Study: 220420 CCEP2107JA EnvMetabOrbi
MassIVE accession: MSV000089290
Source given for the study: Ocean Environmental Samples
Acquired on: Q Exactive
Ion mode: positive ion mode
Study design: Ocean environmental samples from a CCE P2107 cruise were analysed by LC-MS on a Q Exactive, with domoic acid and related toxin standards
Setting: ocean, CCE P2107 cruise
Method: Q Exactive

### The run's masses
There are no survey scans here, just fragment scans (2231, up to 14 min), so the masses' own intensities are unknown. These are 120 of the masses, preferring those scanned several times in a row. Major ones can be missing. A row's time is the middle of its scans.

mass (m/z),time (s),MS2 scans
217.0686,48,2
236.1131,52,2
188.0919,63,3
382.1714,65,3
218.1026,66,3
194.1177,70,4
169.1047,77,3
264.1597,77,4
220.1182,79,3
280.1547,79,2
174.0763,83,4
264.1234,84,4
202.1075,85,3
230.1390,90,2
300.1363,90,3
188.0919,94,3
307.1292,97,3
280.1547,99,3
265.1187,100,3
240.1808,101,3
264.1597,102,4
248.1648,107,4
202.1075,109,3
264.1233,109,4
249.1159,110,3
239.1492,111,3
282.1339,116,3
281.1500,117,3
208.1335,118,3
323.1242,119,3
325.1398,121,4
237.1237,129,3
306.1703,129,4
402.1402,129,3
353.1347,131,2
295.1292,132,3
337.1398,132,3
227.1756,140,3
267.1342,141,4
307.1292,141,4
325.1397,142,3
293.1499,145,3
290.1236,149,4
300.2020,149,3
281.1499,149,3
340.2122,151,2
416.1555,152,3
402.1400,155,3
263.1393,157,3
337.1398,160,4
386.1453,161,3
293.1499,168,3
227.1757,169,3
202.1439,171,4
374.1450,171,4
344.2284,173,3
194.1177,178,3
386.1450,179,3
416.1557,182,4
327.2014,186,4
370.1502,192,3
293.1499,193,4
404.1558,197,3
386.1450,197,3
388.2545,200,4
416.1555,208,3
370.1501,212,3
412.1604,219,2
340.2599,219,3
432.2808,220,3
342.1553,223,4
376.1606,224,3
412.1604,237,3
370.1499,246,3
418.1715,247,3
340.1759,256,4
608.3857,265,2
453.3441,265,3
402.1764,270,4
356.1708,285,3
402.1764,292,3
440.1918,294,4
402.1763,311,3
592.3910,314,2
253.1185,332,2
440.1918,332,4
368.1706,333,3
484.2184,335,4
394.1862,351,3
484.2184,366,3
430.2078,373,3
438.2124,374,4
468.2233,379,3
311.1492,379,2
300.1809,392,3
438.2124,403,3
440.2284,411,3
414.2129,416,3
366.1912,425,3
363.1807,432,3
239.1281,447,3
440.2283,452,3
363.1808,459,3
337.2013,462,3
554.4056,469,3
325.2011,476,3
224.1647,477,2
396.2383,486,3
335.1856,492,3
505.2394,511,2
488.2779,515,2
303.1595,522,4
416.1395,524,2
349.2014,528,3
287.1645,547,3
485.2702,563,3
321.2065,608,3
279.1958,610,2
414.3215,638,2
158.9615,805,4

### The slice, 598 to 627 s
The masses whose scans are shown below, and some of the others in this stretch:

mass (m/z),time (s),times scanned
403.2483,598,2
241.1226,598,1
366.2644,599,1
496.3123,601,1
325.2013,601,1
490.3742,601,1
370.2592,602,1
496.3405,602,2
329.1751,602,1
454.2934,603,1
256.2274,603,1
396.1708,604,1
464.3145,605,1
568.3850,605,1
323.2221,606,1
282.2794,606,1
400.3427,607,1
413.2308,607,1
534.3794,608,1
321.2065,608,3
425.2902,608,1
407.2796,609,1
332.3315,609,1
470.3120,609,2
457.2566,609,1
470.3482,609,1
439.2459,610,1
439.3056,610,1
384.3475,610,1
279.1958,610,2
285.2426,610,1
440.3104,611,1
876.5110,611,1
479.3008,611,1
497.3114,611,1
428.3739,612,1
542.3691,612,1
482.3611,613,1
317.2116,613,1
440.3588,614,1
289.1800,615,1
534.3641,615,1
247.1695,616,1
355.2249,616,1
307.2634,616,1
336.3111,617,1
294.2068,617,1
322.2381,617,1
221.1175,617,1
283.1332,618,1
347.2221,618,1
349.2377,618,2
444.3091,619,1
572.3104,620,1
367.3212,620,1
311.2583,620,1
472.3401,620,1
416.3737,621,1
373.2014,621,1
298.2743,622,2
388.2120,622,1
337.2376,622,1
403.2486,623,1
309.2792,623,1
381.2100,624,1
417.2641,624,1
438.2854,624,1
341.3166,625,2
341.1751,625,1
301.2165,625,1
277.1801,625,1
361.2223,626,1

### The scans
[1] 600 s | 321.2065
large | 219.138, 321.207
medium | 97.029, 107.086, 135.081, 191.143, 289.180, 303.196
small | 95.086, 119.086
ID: Ion formula C19H29O4+; adduct and structure open.
Annotated peaks:
  95.086 C7H11+
  97.029 C5H5O2+
  107.086 C8H11+
  119.086 C9H11+
  135.081 C9H11O+
  191.143 C13H19O+
  219.138 C14H19O2+
  289.180 C18H25O3+ loss of CH4O
  303.196 C19H27O3+ loss of H2O
  321.207 C19H29O4+ precursor

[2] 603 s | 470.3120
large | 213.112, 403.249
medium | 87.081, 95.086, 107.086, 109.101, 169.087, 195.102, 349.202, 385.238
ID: Likely formula C25H40O7 ([M+NH4]+, ion C25H44NO7+).
Annotated peaks:
  87.081 C5H11O+
  95.086 C7H11+
  107.086 C8H11+
  109.101 C8H13+
  169.087 C9H13O3+
  195.102 C11H15O3+
  213.112 C11H17O4+
  385.238 C24H33O4+
  403.249 C24H35O5+

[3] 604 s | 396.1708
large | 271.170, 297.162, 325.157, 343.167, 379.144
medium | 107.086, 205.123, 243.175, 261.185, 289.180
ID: Ion formula C18H32Cl2NO4+; adduct and structure open.
Annotated peaks:
  107.086 C8H11+
  205.123 C13H17O2+
  243.175 C17H23O+
  261.185 C17H25O2+
  297.162 C17H26ClO2+
  379.144 C18H29Cl2O4+ loss of NH3

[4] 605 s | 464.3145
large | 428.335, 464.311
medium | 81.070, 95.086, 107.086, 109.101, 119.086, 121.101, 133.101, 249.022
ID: Low-mass fragments fit 119.086 C9H11+, 109.101 C8H13+, 107.086 C8H11+, 95.086 C7H11+, 81.070 C6H9+. No confident formula. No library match.

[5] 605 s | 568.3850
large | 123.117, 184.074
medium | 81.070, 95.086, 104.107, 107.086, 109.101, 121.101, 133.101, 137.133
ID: Low-mass fragments fit 137.133 C10H17+, 123.117 C9H15+, 109.101 C8H13+, 107.086 C8H11+, 104.107 C5H14NO+, 95.086 C7H11+, 81.070 C6H9+. Often a marker: 104.107 (choline); isomers are possible. No confident formula. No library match.

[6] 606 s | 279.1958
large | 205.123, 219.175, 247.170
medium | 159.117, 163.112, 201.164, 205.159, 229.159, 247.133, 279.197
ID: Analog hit: Methyl jasmonate | CCC=CCC1C(=O)CCC1CC(=O)OC | [M+H]+ | delta +54.0470 | +C4H6. (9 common, 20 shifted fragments) Likely C17H26O3, observed as [M+H]+. The formula is firmer than the structure.
Annotated peaks:
  159.117 C12H15+
  163.112 C11H15O+
  201.164 C15H21+ loss of C2H6O3
  205.123 C13H17O2+ loss of C4H10O
  205.159 C14H21O+ loss of C3H6O2
  219.175 C15H23O+ loss of C2H4O2
  229.159 C16H21O+
  247.170 C16H23O2+ loss of CH4O
  279.197 C17H27O3+ precursor

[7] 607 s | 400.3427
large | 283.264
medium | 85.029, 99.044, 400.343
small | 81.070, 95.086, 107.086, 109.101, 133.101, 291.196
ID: Ion formula C23H46NO4+; adduct and structure open.
Annotated peaks:
  81.070 C6H9+
  85.029 C4H5O2+
  95.086 C7H11+
  99.044 C5H7O2+
  107.086 C8H11+
  109.101 C8H13+
  283.264 C18H35O2+
  400.343 C23H46NO4+ precursor

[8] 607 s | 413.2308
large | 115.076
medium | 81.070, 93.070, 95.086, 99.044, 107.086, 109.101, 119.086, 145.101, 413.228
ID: Formula candidates: C18H38O8P+ 0.53. The first would be C18H37O8P as [M+H]+. If C18H38O8P+: fragments: 119.086 C9H11+, 115.076 C6H11O2+, 109.101 C8H13+, 107.086 C8H11+, 99.044 C5H7O2+, 95.086 C7H11+, 93.070 C7H9+, 81.070 C6H9+. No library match.

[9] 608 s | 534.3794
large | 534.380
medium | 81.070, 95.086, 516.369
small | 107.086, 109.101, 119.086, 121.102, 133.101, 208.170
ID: Ion formula C31H52NO6+; adduct and structure open.
Annotated peaks:
  81.070 C6H9+
  95.086 C7H11+
  107.086 C8H11+
  109.101 C8H13+
  119.086 C9H11+
  208.170 C13H22NO+
  516.369 C31H50NO5+ loss of H2O
  534.380 C31H52NO6+ precursor

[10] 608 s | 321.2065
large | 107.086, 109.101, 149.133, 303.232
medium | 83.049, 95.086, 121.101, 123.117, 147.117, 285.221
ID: Ion formula C19H29O4+; adduct and structure open.
Annotated peaks:
  83.049 C5H7O+
  95.086 C7H11+
  107.086 C8H11+
  109.101 C8H13+
  123.117 C9H15+
  147.117 C11H15+
  149.133 C11H17+

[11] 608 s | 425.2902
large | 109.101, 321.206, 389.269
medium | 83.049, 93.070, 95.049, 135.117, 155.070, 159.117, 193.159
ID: Ion formula C24H41O6+; adduct and structure open.
Annotated peaks:
  83.049 C5H7O+
  93.070 C7H9+
  95.049 C6H7O+
  109.101 C8H13+
  135.117 C10H15+
  155.070 C8H11O3+
  159.117 C12H15+
  193.159 C13H21O+
  321.206 C19H29O4+
  389.269 C24H37O4+ loss of 2 H2O

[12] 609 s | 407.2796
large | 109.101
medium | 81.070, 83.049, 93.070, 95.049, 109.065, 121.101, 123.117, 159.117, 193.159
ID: Ion formula C24H39O5+; adduct and structure open.
Annotated peaks:
  81.070 C6H9+
  83.049 C5H7O+
  93.070 C7H9+
  95.049 C6H7O+
  109.065 C7H9O+
  109.101 C8H13+
  123.117 C9H15+
  159.117 C12H15+
  193.159 C13H21O+

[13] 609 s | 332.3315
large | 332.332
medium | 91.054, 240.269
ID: Ion formula C23H42N+; adduct and structure open.
Annotated peaks:
  91.054 C7H7+
  240.269 C16H34N+ loss of C7H8
  332.332 C23H42N+ precursor

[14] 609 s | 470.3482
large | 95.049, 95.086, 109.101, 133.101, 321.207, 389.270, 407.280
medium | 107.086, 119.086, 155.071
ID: Best ion formula, uncertain: C26H48NO6+.
Annotated peaks:
  95.049 C6H7O+
  95.086 C7H11+
  107.086 C8H11+
  109.101 C8H13+
  119.086 C9H11+
  155.071 C8H11O3+
  389.270 C24H37O4+
  407.280 C24H39O5+

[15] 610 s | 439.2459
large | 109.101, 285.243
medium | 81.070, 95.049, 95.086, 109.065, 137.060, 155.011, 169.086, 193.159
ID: Likely the lipid LPG 14:0 (C20H41O9P, [M+H-H2O]+).
Annotated peaks:
  81.070 C6H9+
  95.049 C6H7O+
  95.086 C7H11+
  109.065 C7H9O+
  109.101 C8H13+
  137.060 C8H9O2+
  155.011 C3H8O5P+
  169.086 C9H13O3+
  193.159 C13H21O+
  285.243 C17H33O3+

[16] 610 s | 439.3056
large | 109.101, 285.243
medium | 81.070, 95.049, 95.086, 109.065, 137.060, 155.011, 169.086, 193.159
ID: Formula candidates: C25H43O6+ 0.78. If C25H43O6+: fragment formulas: 285.243 C17H33O3+, 193.159 C13H21O+, 169.086 C9H13O3+, 137.060 C8H9O2+, 109.101 C8H13+, 109.065 C7H9O+, 95.086 C7H11+, 95.049 C6H7O+, 81.070 C6H9+. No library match.

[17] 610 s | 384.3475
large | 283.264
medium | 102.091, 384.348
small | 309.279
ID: Best ion formula, uncertain: C23H46NO3+.
Chance of each structure for C23H45NO3 [M+H]+:
  2-[2-hydroxyethyl(methyl)amino]ethyl (Z)-octadec-9-enoate, CCCCCCCCC=CCCCCCCCC(=O)OCCN(C)CCO (10%)
  Serinolamide A, CCCCCCCCCCCCCC=CCCC(=O)N(C)C(CO)COC (3%)
  other (87%)
Annotated peaks:
  102.091 C5H12NO+
  283.264 C18H35O2+
  309.279 C20H37O2+ loss of C3H9NO
  384.348 C23H46NO3+ precursor

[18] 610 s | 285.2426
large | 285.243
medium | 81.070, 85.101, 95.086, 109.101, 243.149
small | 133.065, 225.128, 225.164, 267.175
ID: Best ion formula, uncertain: C17H33O3+.

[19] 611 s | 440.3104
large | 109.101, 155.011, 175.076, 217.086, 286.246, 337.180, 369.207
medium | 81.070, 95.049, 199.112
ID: Low-mass fragments fit 109.101 C8H13+, 95.049 C6H7O+, 81.070 C6H9+. No confident formula. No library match.

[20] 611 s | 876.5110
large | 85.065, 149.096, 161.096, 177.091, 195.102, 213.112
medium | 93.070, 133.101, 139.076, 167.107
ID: Ion formula C47H74NO14+; adduct and structure open.
Annotated peaks:
  85.065 C5H9O+
  93.070 C7H9+
  139.076 C8H11O2+
  149.096 C10H13O+
  161.096 C11H13O+
  167.107 C10H15O2+
  177.091 C11H13O2+
  195.102 C11H15O3+
  213.112 C11H17O4+

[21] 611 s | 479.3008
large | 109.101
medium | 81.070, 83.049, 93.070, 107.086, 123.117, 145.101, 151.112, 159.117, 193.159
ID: Ion formula C27H43O7+; adduct and structure open.
Annotated peaks:
  81.070 C6H9+
  83.049 C5H7O+
  93.070 C7H9+
  107.086 C8H11+
  109.101 C8H13+
  123.117 C9H15+
  151.112 C10H15O+
  159.117 C12H15+
  193.159 C13H21O+

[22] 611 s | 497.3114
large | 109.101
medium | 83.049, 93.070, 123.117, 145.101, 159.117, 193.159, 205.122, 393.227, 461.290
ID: Ion formula C27H45O8+; adduct and structure open.
Annotated peaks:
  83.049 C5H7O+
  93.070 C7H9+
  109.101 C8H13+
  123.117 C9H15+
  159.117 C12H15+
  193.159 C13H21O+
  205.122 C13H17O2+
  393.227 C22H33O6+
  461.290 C27H41O6+ loss of 2 H2O

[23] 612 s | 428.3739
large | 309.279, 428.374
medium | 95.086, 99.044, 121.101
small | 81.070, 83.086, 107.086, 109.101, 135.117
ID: Likely formula C25H50NO4 ([M]+, ion C25H50NO4+).
Annotated peaks:
  81.070 C6H9+
  83.086 C6H11+
  95.086 C7H11+
  99.044 C5H7O2+
  107.086 C8H11+
  109.101 C8H13+
  135.117 C10H15+
  309.279 C20H37O2+
  428.374 C25H50NO4+ precursor

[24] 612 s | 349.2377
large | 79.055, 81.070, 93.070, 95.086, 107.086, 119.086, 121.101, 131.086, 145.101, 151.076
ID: Likely formula C21H32O4 ([M+H]+, ion C21H33O4+).
Annotated peaks:
  79.055 C6H7+
  81.070 C6H9+
  93.070 C7H9+
  95.086 C7H11+
  107.086 C8H11+
  119.086 C9H11+
  131.086 C10H11+
  151.076 C9H11O2+

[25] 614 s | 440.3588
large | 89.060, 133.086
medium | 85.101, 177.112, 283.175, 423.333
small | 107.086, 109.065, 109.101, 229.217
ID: Likely formula C22H46O7 ([M+NH4]+, ion C22H50NO7+). Likely class: Organooxygen compounds.
Chance of each structure for C22H46O7 [M+NH4]+:
  CCCCCCCCCCOCCOCCOCCOCCOCCOCCO (44%)
  CC(C)CCCCCCCOCCOCCOCCOCCOCCOCCO (5%)
  other (51%)
Annotated peaks:
  85.101 C6H13+
  89.060 C4H9O2+
  107.086 C8H11+
  109.065 C7H9O+
  109.101 C8H13+
  177.112 C8H17O4+
  229.217 C14H29O2+
  283.175 C12H27O7+
  423.333 C22H47O7+ loss of NH3

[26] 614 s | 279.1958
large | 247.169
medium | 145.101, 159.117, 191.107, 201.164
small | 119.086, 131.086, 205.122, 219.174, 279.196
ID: Ion formula C17H27O3+; adduct and structure open.
Annotated peaks:
  131.086 C10H11+
  159.117 C12H15+
  191.107 C12H15O2+ loss of C5H12O
  201.164 C15H21+ loss of C2H6O3
  205.122 C13H17O2+ loss of C4H10O
  219.174 C15H23O+ loss of C2H4O2
  247.169 C16H23O2+ loss of CH4O
  279.196 C17H27O3+ precursor

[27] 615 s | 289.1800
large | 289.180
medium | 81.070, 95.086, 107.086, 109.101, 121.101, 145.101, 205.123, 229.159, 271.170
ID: Ion formula C18H25O3+; adduct and structure open.
Annotated peaks:
  81.070 C6H9+
  95.086 C7H11+
  107.086 C8H11+
  109.101 C8H13+
  205.123 C13H17O2+ loss of C5H8O
  229.159 C16H21O+ loss of C2H4O2
  271.170 C18H23O2+ loss of H2O
  289.180 C18H25O3+ precursor

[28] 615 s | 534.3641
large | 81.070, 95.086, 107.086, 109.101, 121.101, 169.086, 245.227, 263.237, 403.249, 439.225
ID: Best ion formula, uncertain: C27H52NO9+.
Annotated peaks:
  81.070 C6H9+
  95.086 C7H11+
  107.086 C8H11+
  109.101 C8H13+
  169.086 C9H13O3+
  245.227 C18H29+
  263.237 C18H31O+
  403.249 C24H35O5+

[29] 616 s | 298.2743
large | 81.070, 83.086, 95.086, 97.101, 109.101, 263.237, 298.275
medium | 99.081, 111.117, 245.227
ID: Ion formula C18H36NO2+; adduct and structure open.
Annotated peaks:
  81.070 C6H9+
  83.086 C6H11+
  95.086 C7H11+
  97.101 C7H13+
  99.081 C6H11O+
  109.101 C8H13+
  111.117 C8H15+
  245.227 C18H29+ loss of 2 H2O + NH3
  263.237 C18H31O+ loss of H2O + NH3
  298.275 C18H36NO2+ precursor

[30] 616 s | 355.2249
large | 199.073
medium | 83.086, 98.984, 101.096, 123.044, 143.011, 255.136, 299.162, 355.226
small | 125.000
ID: Likely formula C16H35O6P ([M+H]+, ion C16H36O6P+).
Chance of each structure for C16H35O6P [M+H]+:
  CCCCOCCOP(=O)(OCCCC)OCCOCCCC (in silico) (22%)
  other (78%)
Annotated peaks:
  83.086 C6H11+
  98.984 H4O4P+
  101.096 C6H13O+
  123.044 C7H7O2+
  125.000 C2H6O4P+
  143.011 C2H8O5P+
  199.073 C6H16O5P+
  255.136 C10H24O5P+
  299.162 C12H28O6P+ loss of C4H8
  355.226 C16H36O6P+ precursor

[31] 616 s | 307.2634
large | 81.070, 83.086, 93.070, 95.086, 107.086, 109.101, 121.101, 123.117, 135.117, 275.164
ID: Ion formula C20H35O2+; adduct and structure open.
Annotated peaks:
  81.070 C6H9+
  83.086 C6H11+
  93.070 C7H9+
  95.086 C7H11+
  107.086 C8H11+
  109.101 C8H13+
  123.117 C9H15+
  135.117 C10H15+

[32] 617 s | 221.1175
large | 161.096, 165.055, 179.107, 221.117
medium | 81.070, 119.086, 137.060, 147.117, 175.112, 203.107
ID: Ion formula C13H17O3+; adduct and structure open.
Annotated peaks:
  81.070 C6H9+
  119.086 C9H11+
  137.060 C8H9O2+ loss of C5H8O
  147.117 C11H15+ loss of C2H2O3
  161.096 C11H13O+ loss of C2H4O2
  165.055 C9H9O3+ loss of C4H8
  175.112 C12H15O+ loss of CH2O2
  179.107 C11H15O2+ loss of C2H2O
  203.107 C13H15O2+ loss of H2O
  221.117 C13H17O3+ precursor

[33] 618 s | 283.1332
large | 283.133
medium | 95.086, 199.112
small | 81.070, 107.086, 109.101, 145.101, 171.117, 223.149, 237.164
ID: Ion formula C18H19O3+; adduct and structure open.
Annotated peaks:
  81.070 C6H9+
  95.086 C7H11+
  107.086 C8H11+
  109.101 C8H13+
  171.117 C13H15+
  199.112 C14H15O+ loss of C4H4O2
  283.133 C18H19O3+ precursor

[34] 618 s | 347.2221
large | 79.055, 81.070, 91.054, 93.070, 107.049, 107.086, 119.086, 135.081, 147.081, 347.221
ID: Likely formula C21H30O4 ([M+H]+, ion C21H31O4+).
Annotated peaks:
  79.055 C6H7+
  81.070 C6H9+
  91.054 C7H7+
  93.070 C7H9+
  107.049 C7H7O+
  107.086 C8H11+
  119.086 C9H11+
  135.081 C9H11O+
  147.081 C10H11O+
  347.221 C21H31O4+ precursor

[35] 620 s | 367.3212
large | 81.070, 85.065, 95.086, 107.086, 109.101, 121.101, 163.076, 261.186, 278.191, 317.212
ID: Best ion formula, uncertain: C23H43O3+. The call may need more than this one scan.
Annotated peaks:
  81.070 C6H9+
  85.065 C5H9O+
  95.086 C7H11+
  107.086 C8H11+
  109.101 C8H13+

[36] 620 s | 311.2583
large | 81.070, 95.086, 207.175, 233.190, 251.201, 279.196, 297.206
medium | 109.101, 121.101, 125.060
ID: Ion formula C19H35O3+; adduct and structure open. Possibly formed in the source.
Annotated peaks:
  81.070 C6H9+
  95.086 C7H11+
  109.101 C8H13+
  125.060 C7H9O2+
  207.175 C14H23O+
  233.190 C16H25O+
  251.201 C16H27O2+ loss of C3H8O

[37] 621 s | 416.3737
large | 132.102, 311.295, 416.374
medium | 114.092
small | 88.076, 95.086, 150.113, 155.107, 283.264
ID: Tentatively CCCCCCCCCCCCCCCCCC(=O)OCCN(CCO)CCO or a related isomer (C24H49NO4, [M+H]+).
Annotated peaks:
  88.076 C4H10NO+
  114.092 C6H12NO+
  132.102 C6H14NO2+
  150.113 C6H16NO3+
  155.107 C9H15O2+
  311.295 C20H39O2+
  416.374 C24H50NO4+ precursor

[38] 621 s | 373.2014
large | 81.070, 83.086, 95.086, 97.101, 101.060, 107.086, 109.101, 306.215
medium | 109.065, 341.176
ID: Ion formula C22H29O5+; adduct and structure open.
Annotated peaks:
  81.070 C6H9+
  83.086 C6H11+
  95.086 C7H11+
  97.101 C7H13+
  101.060 C5H9O2+
  107.086 C8H11+
  109.065 C7H9O+
  109.101 C8H13+
  341.176 C21H25O4+ loss of CH4O

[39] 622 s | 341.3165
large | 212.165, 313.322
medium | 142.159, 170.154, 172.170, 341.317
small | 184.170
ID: Likely formula C20H40N2O2 ([M+H]+, ion C20H41N2O2+).
Annotated peaks:
  142.159 C9H20N+
  170.154 C10H20NO+
  172.170 C10H22NO+
  184.170 C11H22NO+
  212.165 C12H22NO2+
  313.322 C19H41N2O+ loss of CO
  341.317 C20H41N2O2+ precursor

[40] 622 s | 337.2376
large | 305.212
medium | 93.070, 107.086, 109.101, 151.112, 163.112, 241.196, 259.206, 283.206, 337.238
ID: Ion formula C20H33O4+; adduct and structure open.
Annotated peaks:
  93.070 C7H9+
  107.086 C8H11+
  109.101 C8H13+
  151.112 C10H15O+
  163.112 C11H15O+
  241.196 C18H25+
  259.206 C18H27O+ loss of C2H6O3
  283.206 C20H27O+ loss of 3 H2O
  305.212 C19H29O3+ loss of CH4O
  337.238 C20H33O4+ precursor

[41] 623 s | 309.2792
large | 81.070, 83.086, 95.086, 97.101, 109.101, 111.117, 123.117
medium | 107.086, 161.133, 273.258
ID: Ion formula C20H37O2+; adduct and structure open.
Annotated peaks:
  81.070 C6H9+
  83.086 C6H11+
  95.086 C7H11+
  97.101 C7H13+
  107.086 C8H11+
  109.101 C8H13+
  111.117 C8H15+
  123.117 C9H15+
  161.133 C12H17+
  273.258 C20H33+ loss of 2 H2O

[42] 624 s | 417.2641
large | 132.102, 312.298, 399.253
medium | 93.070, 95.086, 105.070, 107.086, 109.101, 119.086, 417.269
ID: Ion formula C25H37O5+; adduct and structure open.
Annotated peaks:
  93.070 C7H9+
  95.086 C7H11+
  105.070 C8H9+
  107.086 C8H11+
  109.101 C8H13+
  119.086 C9H11+
  399.253 C25H35O4+ loss of H2O

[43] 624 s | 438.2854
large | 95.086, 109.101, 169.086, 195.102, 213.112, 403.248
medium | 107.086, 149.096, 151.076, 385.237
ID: Ion formula C24H40NO6+; adduct and structure open.
Annotated peaks:
  95.086 C7H11+
  107.086 C8H11+
  109.101 C8H13+
  149.096 C10H13O+
  151.076 C9H11O2+
  169.086 C9H13O3+
  195.102 C11H15O3+
  213.112 C11H17O4+
  385.237 C24H33O4+ loss of 2 H2O + NH3
  403.248 C24H35O5+ loss of H2O + NH3

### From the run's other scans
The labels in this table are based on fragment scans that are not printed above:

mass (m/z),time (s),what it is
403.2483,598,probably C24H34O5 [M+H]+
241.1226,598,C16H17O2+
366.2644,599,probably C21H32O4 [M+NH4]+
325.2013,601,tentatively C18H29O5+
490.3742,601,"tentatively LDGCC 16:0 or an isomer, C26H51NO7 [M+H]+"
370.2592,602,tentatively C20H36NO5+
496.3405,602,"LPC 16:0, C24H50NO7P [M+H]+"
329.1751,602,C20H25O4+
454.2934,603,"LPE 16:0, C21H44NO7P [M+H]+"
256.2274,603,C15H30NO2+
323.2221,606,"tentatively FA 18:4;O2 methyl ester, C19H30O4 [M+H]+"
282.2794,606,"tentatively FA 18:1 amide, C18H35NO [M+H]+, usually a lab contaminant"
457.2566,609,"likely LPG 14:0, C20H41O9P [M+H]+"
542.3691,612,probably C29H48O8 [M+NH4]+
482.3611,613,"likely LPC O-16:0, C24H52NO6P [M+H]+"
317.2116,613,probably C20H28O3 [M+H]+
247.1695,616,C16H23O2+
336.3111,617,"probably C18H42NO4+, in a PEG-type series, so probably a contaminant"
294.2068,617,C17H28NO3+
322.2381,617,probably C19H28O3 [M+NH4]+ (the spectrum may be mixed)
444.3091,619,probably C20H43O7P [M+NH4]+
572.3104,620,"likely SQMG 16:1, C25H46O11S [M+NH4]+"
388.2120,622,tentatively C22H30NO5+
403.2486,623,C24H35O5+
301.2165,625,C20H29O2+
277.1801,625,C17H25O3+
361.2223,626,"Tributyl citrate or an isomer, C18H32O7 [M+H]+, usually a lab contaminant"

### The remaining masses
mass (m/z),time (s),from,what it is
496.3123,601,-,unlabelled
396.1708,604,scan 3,C18H32Cl2NO4+
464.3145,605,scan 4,unlabelled
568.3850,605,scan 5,unlabelled
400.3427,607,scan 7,C23H46NO4+
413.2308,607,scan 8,unlabelled
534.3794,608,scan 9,C31H52NO6+
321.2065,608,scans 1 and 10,C19H29O4+
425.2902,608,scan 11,C24H41O6+
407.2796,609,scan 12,C24H39O5+
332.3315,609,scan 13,C23H42N+
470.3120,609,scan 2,probably C25H40O7 [M+NH4]+
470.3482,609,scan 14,tentatively C26H48NO6+
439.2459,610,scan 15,"likely LPG 14:0, C20H41O9P [M+H-H2O]+"
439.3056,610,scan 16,unlabelled
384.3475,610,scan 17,tentatively C23H46NO3+
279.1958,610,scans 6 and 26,probably C17H26O3 [M+H]+
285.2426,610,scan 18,tentatively C17H33O3+
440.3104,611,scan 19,unlabelled
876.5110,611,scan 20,C47H74NO14+
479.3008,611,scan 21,C27H43O7+
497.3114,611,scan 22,C27H45O8+
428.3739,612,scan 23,probably C25H50NO4 [M]+
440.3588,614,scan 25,probably C22H46O7 [M+NH4]+
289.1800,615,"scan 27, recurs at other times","C18H25O3+ (perhaps background, or a peak's tail)"
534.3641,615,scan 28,tentatively C27H52NO9+
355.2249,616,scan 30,probably C16H35O6P [M+H]+
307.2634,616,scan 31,C20H35O2+
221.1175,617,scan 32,C13H17O3+
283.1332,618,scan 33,C18H19O3+
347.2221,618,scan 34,probably C21H30O4 [M+H]+
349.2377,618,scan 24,probably C21H32O4 [M+H]+
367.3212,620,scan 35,tentatively C23H43O3+
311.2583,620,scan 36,C19H35O3+
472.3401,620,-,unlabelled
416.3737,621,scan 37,"tentatively CCCCCCCCCCCCCCCCCC(=O)OCCN(CCO)CCO or an isomer, C24H49NO4 [M+H]+, usually a lab contaminant"
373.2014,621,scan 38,C22H29O5+
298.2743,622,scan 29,C18H36NO2+
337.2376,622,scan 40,C20H33O4+
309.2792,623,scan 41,C20H37O2+
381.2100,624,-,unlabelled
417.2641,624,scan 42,C25H37O5+
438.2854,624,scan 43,C24H40NO6+
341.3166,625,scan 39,probably C20H40N2O2 [M+H]+
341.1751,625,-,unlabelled